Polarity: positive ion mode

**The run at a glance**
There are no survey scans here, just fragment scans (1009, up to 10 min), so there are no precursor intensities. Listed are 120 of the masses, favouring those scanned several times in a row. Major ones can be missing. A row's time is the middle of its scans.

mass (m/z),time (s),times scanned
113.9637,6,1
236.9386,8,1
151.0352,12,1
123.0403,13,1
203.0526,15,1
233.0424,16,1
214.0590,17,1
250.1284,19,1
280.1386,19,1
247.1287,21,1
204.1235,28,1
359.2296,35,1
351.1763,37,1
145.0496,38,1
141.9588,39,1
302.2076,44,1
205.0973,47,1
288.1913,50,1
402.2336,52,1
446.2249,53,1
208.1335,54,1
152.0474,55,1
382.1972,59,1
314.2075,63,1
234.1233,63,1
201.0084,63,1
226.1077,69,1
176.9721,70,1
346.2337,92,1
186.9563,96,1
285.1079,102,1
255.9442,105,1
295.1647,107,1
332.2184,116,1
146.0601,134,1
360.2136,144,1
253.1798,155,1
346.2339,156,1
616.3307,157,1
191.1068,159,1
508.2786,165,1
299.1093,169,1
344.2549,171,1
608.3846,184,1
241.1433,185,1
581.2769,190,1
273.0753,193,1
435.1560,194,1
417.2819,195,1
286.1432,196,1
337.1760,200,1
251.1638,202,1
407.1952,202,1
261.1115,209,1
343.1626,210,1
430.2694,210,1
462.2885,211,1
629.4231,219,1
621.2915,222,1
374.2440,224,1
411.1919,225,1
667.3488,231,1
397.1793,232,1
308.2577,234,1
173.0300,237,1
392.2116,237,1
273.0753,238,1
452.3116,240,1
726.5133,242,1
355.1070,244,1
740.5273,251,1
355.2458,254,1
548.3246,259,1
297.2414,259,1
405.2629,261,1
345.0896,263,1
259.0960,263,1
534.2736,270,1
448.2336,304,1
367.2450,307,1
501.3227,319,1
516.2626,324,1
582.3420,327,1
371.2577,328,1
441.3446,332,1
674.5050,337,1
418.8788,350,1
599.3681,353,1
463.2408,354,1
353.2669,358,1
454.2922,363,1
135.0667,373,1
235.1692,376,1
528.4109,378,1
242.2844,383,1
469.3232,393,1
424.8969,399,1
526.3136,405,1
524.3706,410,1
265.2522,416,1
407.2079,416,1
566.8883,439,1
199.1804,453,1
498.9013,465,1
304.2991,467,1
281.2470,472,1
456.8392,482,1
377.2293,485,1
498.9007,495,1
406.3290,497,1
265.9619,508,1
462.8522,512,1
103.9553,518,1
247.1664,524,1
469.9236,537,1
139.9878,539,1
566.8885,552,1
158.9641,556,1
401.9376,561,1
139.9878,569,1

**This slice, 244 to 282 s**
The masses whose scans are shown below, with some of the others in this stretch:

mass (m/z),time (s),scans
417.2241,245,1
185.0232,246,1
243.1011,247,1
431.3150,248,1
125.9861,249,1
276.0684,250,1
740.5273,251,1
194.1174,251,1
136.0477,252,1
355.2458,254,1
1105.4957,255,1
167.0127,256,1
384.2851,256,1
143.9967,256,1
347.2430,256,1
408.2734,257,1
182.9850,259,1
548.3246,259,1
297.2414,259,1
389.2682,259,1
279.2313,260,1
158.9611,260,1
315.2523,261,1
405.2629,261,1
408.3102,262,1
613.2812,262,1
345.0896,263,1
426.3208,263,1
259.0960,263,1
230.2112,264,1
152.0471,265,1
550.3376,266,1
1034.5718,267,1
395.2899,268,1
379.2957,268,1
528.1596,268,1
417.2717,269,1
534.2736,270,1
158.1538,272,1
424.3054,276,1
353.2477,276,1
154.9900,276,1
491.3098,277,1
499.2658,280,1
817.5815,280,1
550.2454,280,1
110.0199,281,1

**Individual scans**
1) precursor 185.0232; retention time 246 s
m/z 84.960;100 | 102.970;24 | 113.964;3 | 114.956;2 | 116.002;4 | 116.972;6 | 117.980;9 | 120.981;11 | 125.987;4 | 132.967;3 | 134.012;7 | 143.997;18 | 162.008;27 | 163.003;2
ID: Likely calcium adduct ion: CaC5H9N2O3+.

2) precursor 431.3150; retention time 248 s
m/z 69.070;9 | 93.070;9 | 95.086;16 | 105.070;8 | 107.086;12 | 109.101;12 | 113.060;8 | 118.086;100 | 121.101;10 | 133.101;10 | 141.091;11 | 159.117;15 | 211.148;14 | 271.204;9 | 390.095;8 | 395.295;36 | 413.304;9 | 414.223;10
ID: Losses from the precursor: 2 H2O to 395.295. Peaks explained: 395.295 C27H39O2+, 95.086 C7H11+. Ion C27H43O4+, likely [M+H]+ of C27H42O4; structure open.

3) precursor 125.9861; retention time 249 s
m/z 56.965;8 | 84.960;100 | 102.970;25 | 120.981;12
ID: Likely calcium adduct ion: CaC3H4NO2+.

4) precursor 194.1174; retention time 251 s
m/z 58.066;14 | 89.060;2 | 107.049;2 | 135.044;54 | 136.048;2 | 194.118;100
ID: Losses from the precursor: C3H9N to 135.044. Tentatively (4-carboxyphenyl)methyl-trimethylazanium, C[N+](C)(C)Cc1ccc(C(=O)O)cc1 (C11H16NO2, [M]+).
Candidates for C11H16NO2 [M]+, with the chance of each:
(4-carboxyphenyl)methyl-trimethylazanium, C[N+](C)(C)Cc1ccc(C(=O)O)cc1, p=58%
(3-carboxyphenyl)methyl-trimethylazanium, C[N+](C)(C)Cc1cccc(C(=O)O)c1, p=6%
none of these, p=36%

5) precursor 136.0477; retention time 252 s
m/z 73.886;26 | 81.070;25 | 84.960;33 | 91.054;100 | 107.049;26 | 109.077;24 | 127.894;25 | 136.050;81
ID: Ion formula C4H7N3NaO+; adduct and structure open. This ion alone may not settle the call.

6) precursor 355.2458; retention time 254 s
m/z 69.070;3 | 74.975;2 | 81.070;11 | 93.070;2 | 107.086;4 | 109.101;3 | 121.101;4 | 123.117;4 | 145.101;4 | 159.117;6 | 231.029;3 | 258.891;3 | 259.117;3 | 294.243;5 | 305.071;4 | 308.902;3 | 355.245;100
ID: By mass alone: 159.117 C12H15+, 145.101 C11H13+, 123.117 C9H15+, 107.086 C8H11+, 81.070 C6H9+. No formula scored well. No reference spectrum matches.

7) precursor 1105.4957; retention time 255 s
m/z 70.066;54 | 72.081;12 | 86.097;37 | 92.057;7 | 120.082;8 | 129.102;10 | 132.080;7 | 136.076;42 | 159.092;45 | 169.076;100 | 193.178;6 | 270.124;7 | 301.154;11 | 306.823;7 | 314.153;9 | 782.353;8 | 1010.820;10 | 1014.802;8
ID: By mass alone: 159.092 C10H11N2+, 136.076 C8H10NO+, 86.097 C5H12N+, 72.081 C4H10N+, 70.066 C4H8N+. No formula scored well. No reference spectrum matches.

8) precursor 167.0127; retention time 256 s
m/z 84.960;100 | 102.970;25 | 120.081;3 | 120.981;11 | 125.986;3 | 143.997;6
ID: Reads as inorganic or metal-containing ion.

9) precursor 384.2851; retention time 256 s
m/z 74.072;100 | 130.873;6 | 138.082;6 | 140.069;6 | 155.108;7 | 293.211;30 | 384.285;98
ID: Ion C20H38N3O4+, likely [M+H]+ of C20H37N3O4; structure open.

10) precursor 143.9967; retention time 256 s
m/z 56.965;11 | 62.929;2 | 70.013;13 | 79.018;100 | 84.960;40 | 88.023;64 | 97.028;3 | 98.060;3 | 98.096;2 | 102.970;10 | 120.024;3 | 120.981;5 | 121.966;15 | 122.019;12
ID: Reads as inorganic or metal-containing ion. This scan alone may not settle the call.

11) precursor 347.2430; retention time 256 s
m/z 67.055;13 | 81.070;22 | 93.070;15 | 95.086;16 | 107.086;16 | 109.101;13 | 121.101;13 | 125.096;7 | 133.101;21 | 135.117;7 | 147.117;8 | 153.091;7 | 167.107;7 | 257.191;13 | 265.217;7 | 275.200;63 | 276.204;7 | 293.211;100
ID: Losses from the precursor: 3 H2O to 293.211. Assigned ions: 293.211 C18H29O3+, 275.200 C18H27O2+, 133.101 C10H13+, 81.070 C6H9+. Ion C18H35O6+, likely [M+H]+ of C18H34O6; structure open. Likely class: Fatty Acyls.

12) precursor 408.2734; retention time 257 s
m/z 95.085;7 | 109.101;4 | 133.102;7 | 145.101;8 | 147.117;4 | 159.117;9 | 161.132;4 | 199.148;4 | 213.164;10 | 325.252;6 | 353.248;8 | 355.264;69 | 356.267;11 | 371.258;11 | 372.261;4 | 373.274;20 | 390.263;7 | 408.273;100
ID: Losses from the precursor: H2O to 390.263. By mass alone: 159.117 C12H15+, 145.101 C11H13+, 133.102 C10H13+, 109.101 C8H13+, 95.085 C7H11+. No formula scored well. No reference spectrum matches.

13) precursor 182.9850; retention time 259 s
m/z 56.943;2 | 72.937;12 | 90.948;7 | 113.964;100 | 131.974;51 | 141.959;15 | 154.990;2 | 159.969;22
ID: Reads as inorganic or metal-containing ion.

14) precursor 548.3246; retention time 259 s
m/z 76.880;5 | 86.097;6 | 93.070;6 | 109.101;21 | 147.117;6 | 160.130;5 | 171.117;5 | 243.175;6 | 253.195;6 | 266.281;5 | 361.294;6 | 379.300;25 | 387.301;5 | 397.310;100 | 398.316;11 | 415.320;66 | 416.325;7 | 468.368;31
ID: Losses from the precursor: SO3 to 468.368. Assigned product ions: 468.368 C27H50NO5+, 253.195 C19H25+, 243.175 C17H23O+, 147.117 C11H15+, 109.101 C8H13+, 93.070 C7H9+. Ion formula C27H50NO8S+; adduct and structure open.

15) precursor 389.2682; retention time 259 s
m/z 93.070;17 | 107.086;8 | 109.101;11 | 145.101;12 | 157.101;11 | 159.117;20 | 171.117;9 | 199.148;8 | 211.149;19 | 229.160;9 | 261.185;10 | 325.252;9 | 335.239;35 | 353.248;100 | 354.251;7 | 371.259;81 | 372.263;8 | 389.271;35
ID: Losses from the precursor: H2O to 371.259, 2 H2O to 353.248, 3 H2O to 335.239. Ion C24H37O4+, likely [M+H-2H2O]+ of C24H40O6; structure open. Likely class: Steroids and steroid derivatives.
Candidates, with the chance of each:
3beta,7alpha,12alpha-Trihydroxychol-5-en-24-oic Acid, CC(CCC(=O)O)C1CCC2C3C(O)C=C4CC(O)CCC4(C)C3CC(O)C12C as [M+H-H2O]+, p=11%
CC(CCC(=O)O)C1CCC2C3C(O)C(O)C4CC(O)CCC4(C)C3CC(O)C12C as [M+H-2H2O]+, p=5%
CC(CCC(=O)O)C1CCC2C3C(=O)C(O)C4CC(O)CCC4(C)C3CCC12C as [M+H-H2O]+, p=4%
none of these, p=80%

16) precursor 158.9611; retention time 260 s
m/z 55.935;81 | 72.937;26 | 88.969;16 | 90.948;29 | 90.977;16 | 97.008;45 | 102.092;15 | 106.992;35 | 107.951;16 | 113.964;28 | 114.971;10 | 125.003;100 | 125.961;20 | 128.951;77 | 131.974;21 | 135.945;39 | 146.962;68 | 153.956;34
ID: Reads as inorganic or metal-containing ion.

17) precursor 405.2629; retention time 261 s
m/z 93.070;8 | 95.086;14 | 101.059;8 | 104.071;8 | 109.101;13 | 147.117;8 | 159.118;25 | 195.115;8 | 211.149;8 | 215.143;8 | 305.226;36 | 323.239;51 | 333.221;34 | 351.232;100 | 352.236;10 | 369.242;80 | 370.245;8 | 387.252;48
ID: Fragments: 369.242 C24H33O3+, 351.232 C24H31O2+, 323.239 C23H31O+. Formula C24H36O5, ion [M+H]+. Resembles 3a-7,12-diketo-cholanic-acid (CC(CCC(=O)O)C1CCC2C3C(=O)CC4CC(O)CCC4(C)C3CC(=O)C12C) but not peak for peak; possibly an isomer. Class: Lipids and lipid-like molecules > Steroids and steroid derivatives.

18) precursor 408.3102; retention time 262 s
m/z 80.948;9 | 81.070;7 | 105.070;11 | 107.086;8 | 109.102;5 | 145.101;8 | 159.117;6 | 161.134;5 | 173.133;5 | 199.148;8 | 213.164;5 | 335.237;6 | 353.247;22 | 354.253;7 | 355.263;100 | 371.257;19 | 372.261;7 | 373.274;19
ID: Losses from the precursor: H2O + NH3 to 373.274. Ion C24H42NO4+, likely [M+NH4]+ of C24H38O4; structure open. Likely class: Steroids and steroid derivatives.
Candidates for C24H38O4 [M+NH4]+, with the chance of each:
3a,7k-chenodeoxy-cholic-acid, CC(CCC(=O)O)C1CCC2C3C(=O)CC4CC(O)CCC4(C)C3CCC12C, p=23%
7alpha-hydroxy-3-oxo-5beta-cholan-24-oate, CC(CCC(=O)O)C1CCC2C3C(O)CC4CC(=O)CCC4(C)C3CCC12C, p=15%
CC(CCC(=O)O)C1CCC2C3CC(=O)C4CC(O)CCC4(C)C3CCC12C, p=11%
none of these, p=51%

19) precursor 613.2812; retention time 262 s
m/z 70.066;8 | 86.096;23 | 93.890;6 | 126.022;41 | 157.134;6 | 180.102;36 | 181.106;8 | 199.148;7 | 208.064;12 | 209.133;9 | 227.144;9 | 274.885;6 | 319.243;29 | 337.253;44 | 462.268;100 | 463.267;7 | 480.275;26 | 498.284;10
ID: Tentatively 3-Sulfocholyltaurine, CC(CCC(=O)NCCS(=O)(=O)O)C1CCC2C3C(O)CC4CC(OS(=O)(=O)O)CCC4(C)C3CC(O)C12C or a related isomer (C26H45NO10S2, [M+NH4]+). Likely class: Steroids and steroid derivatives.
Candidates for C26H45NO10S2 [M+NH4]+, with the chance of each:
3-Sulfocholyltaurine, CC(CCC(=O)NCCS(=O)(=O)O)C1CCC2C3C(O)CC4CC(OS(=O)(=O)O)CCC4(C)C3CC(O)C12C, p=28%
CC(CCC(=O)NCCS(=O)(=O)O)C1CCC2C3C(OS(=O)(=O)O)CC4CC(O)CCC4(C)C3CC(O)C12C, p=14%
CC(CCC(=O)NCCS(=O)(=O)O)C1CCC2C3C(O)CC4CC(O)CCC4(C)C3CC(OS(=O)(=O)O)C12C (in silico), p=3%
none of these, p=55%

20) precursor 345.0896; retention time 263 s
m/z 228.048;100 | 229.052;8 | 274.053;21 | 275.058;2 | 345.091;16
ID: Ion C17H17N2O4S+, likely [M+H]+ of C17H16N2O4S; structure open. This scan alone may not settle the call.

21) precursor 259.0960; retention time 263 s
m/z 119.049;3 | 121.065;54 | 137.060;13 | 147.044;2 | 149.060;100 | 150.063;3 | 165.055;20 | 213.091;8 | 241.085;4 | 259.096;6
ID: Tentatively O-Desmethylangolensin, CC(C(=O)c1ccc(O)cc1O)c1ccc(O)cc1 (C15H14O4, [M+H]+).
Candidates for C15H14O4 [M+H]+, with the chance of each:
O-Desmethylangolensin, CC(C(=O)c1ccc(O)cc1O)c1ccc(O)cc1, p=54%
none of these, p=46%

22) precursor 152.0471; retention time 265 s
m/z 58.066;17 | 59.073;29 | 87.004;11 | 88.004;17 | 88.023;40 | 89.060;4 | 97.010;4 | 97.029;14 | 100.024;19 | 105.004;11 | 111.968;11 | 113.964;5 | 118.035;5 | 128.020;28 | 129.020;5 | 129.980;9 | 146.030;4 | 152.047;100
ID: Ion formula probably C6H11KNO+. This ion alone may not settle the call.

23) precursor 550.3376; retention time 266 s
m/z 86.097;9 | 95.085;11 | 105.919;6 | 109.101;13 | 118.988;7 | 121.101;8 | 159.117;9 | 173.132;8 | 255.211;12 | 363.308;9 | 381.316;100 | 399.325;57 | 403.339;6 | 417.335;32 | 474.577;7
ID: Ion C27H52NO8S+, likely [M+NH4]+ of C27H48O8S; structure open.

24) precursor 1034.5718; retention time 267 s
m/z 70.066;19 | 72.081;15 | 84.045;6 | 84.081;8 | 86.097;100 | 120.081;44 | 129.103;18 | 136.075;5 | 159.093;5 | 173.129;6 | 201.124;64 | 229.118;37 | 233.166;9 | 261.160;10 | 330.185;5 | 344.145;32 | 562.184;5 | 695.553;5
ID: Assigned ions: 229.118 C10H17N2O4+, 201.124 C9H17N2O3+, 120.081 C8H10N+, 86.097 C5H12N+. Ion formula probably C49H80N9O15+.

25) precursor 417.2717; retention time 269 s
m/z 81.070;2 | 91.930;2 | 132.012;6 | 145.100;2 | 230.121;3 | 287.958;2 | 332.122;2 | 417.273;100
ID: Ion formula C22H38N2NaO4+; adduct and structure open. This ion alone may not settle the call.

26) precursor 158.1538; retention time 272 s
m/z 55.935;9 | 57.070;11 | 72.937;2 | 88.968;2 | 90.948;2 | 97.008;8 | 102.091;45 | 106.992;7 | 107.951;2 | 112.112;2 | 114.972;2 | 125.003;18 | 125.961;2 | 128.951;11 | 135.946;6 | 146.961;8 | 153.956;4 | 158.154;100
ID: Losses from the precursor: C4H8 to 102.091. Ion C9H20NO+, likely [M+H]+ of C9H19NO; structure open.

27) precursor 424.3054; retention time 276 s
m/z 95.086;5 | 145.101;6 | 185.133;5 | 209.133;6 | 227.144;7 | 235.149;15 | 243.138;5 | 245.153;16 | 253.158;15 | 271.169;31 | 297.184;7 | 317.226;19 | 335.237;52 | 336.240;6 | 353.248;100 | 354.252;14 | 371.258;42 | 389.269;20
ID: Losses from the precursor: H2O + NH3 to 389.269. Fragments: 371.258 C24H35O3+, 353.248 C24H33O2+, 335.237 C24H31O+. Tentatively 7-Ketodeoxycholic acid, CC(CCC(=O)O)C1CCC2C3C(=O)CC4CC(O)CCC4(C)C3CC(O)C12C (C24H38O5, [M+NH4]+). Likely class: Steroids and steroid derivatives.
Candidates for C24H38O5 [M+NH4]+, with the chance of each:
7-Ketodeoxycholic acid, CC(CCC(=O)O)C1CCC2C3C(=O)CC4CC(O)CCC4(C)C3CC(O)C12C, p=67%
none of these, p=33%

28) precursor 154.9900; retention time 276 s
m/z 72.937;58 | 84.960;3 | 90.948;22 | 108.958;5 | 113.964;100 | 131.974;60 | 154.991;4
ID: Reads as inorganic or metal-containing ion.

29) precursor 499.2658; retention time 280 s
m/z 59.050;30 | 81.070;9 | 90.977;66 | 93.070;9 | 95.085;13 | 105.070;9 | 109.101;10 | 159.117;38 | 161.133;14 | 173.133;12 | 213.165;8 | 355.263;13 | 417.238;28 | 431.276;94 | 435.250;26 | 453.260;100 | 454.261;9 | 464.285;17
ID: Losses from the precursor: CH2O2 to 453.260, CH2O2 + H2O to 435.250. Peaks explained: 453.260 C26H38NaO5+, 159.117 C12H15+. Ion formula probably C27H40NaO7+.

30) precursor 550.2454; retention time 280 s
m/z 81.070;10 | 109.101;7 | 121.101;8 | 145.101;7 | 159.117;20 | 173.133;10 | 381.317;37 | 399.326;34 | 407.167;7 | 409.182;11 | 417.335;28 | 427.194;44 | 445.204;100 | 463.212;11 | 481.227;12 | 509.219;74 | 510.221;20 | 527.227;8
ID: By mass alone: 173.133 C13H17+, 159.117 C12H15+, 145.101 C11H13+, 121.101 C9H13+, 81.070 C6H9+. No formula scored well. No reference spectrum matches.

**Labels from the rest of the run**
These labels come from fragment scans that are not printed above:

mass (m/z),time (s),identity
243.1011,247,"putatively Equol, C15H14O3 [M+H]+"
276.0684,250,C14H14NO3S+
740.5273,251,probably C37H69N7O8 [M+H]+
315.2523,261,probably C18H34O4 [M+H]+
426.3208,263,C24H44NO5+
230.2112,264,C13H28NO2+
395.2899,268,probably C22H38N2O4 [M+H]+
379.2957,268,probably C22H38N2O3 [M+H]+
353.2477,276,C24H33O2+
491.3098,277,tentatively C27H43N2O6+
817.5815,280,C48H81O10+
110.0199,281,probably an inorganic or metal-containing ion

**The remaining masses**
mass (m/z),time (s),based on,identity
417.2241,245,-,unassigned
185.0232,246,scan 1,probably a calcium adduct ion
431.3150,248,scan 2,probably C27H42O4 [M+H]+
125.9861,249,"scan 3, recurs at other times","probably a calcium adduct ion (perhaps background, or a peak's tail)"
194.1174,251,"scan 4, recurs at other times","tentatively (4-carboxyphenyl)methyl-trimethylazanium, C11H16NO2 [M]+, usually a lab contaminant (perhaps background, or a peak's tail)"
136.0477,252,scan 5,probably C4H7N3NaO+
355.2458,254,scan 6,unassigned
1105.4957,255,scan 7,unassigned
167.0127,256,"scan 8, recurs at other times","probably an inorganic or metal-containing ion (perhaps background, or a peak's tail)"
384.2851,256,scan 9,probably C20H37N3O4 [M+H]+
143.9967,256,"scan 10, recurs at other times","probably an inorganic or metal-containing ion (perhaps background, or a peak's tail)"
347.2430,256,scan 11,probably C18H34O6 [M+H]+
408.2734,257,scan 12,unassigned
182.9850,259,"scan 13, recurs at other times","probably an inorganic or metal-containing ion (perhaps background, or a peak's tail)"
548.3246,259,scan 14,probably C27H50NO8S+
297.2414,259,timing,probably [M+H-H2O]+ of the molecule that gives 315.2523 (C18H34O4)
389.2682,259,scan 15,probably C24H40O6 [M+H-2H2O]+
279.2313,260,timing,probably [M+H-2H2O]+ of the molecule that gives 315.2523 (C18H34O4)
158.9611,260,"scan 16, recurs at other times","probably an inorganic or metal-containing ion (perhaps background, or a peak's tail)"
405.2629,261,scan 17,"tentatively 3a-7,12-diketo-cholanic-acid or an isomer, C24H36O5 [M+H]+"
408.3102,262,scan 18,probably C24H38O4 [M+NH4]+
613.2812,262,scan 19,"tentatively 3-Sulfocholyltaurine or an isomer, C26H45NO10S2 [M+NH4]+"
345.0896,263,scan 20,probably C17H16N2O4S [M+H]+
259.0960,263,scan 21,"tentatively O-Desmethylangolensin, C15H14O4 [M+H]+"
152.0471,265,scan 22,tentatively C6H11KNO+
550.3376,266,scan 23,probably C27H48O8S [M+NH4]+
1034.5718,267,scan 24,tentatively C49H80N9O15+
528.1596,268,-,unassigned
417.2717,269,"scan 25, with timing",probably [M+Na]+ of the molecule that gives 395.2899 (C22H38N2O4)
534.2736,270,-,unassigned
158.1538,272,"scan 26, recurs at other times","probably C9H19NO [M+H]+ (perhaps background, or a peak's tail)"
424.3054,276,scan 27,"tentatively 7-Ketodeoxycholic acid, C24H38O5 [M+NH4]+"
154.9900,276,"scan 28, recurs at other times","probably an inorganic or metal-containing ion (perhaps background, or a peak's tail)"
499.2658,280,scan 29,tentatively C27H40NaO7+
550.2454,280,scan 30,unassigned

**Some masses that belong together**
- At 261 s, 3 masses probably come from one molecule, C18H34O4: 315.2523 [M+H]+, 297.2414 [M+H-H2O]+ and 279.2313 [M+H-2H2O]+.
- At 268 s, 2 masses probably come from one molecule, C22H38N2O4: 395.2899 [M+H]+ and 417.2717 [M+Na]+.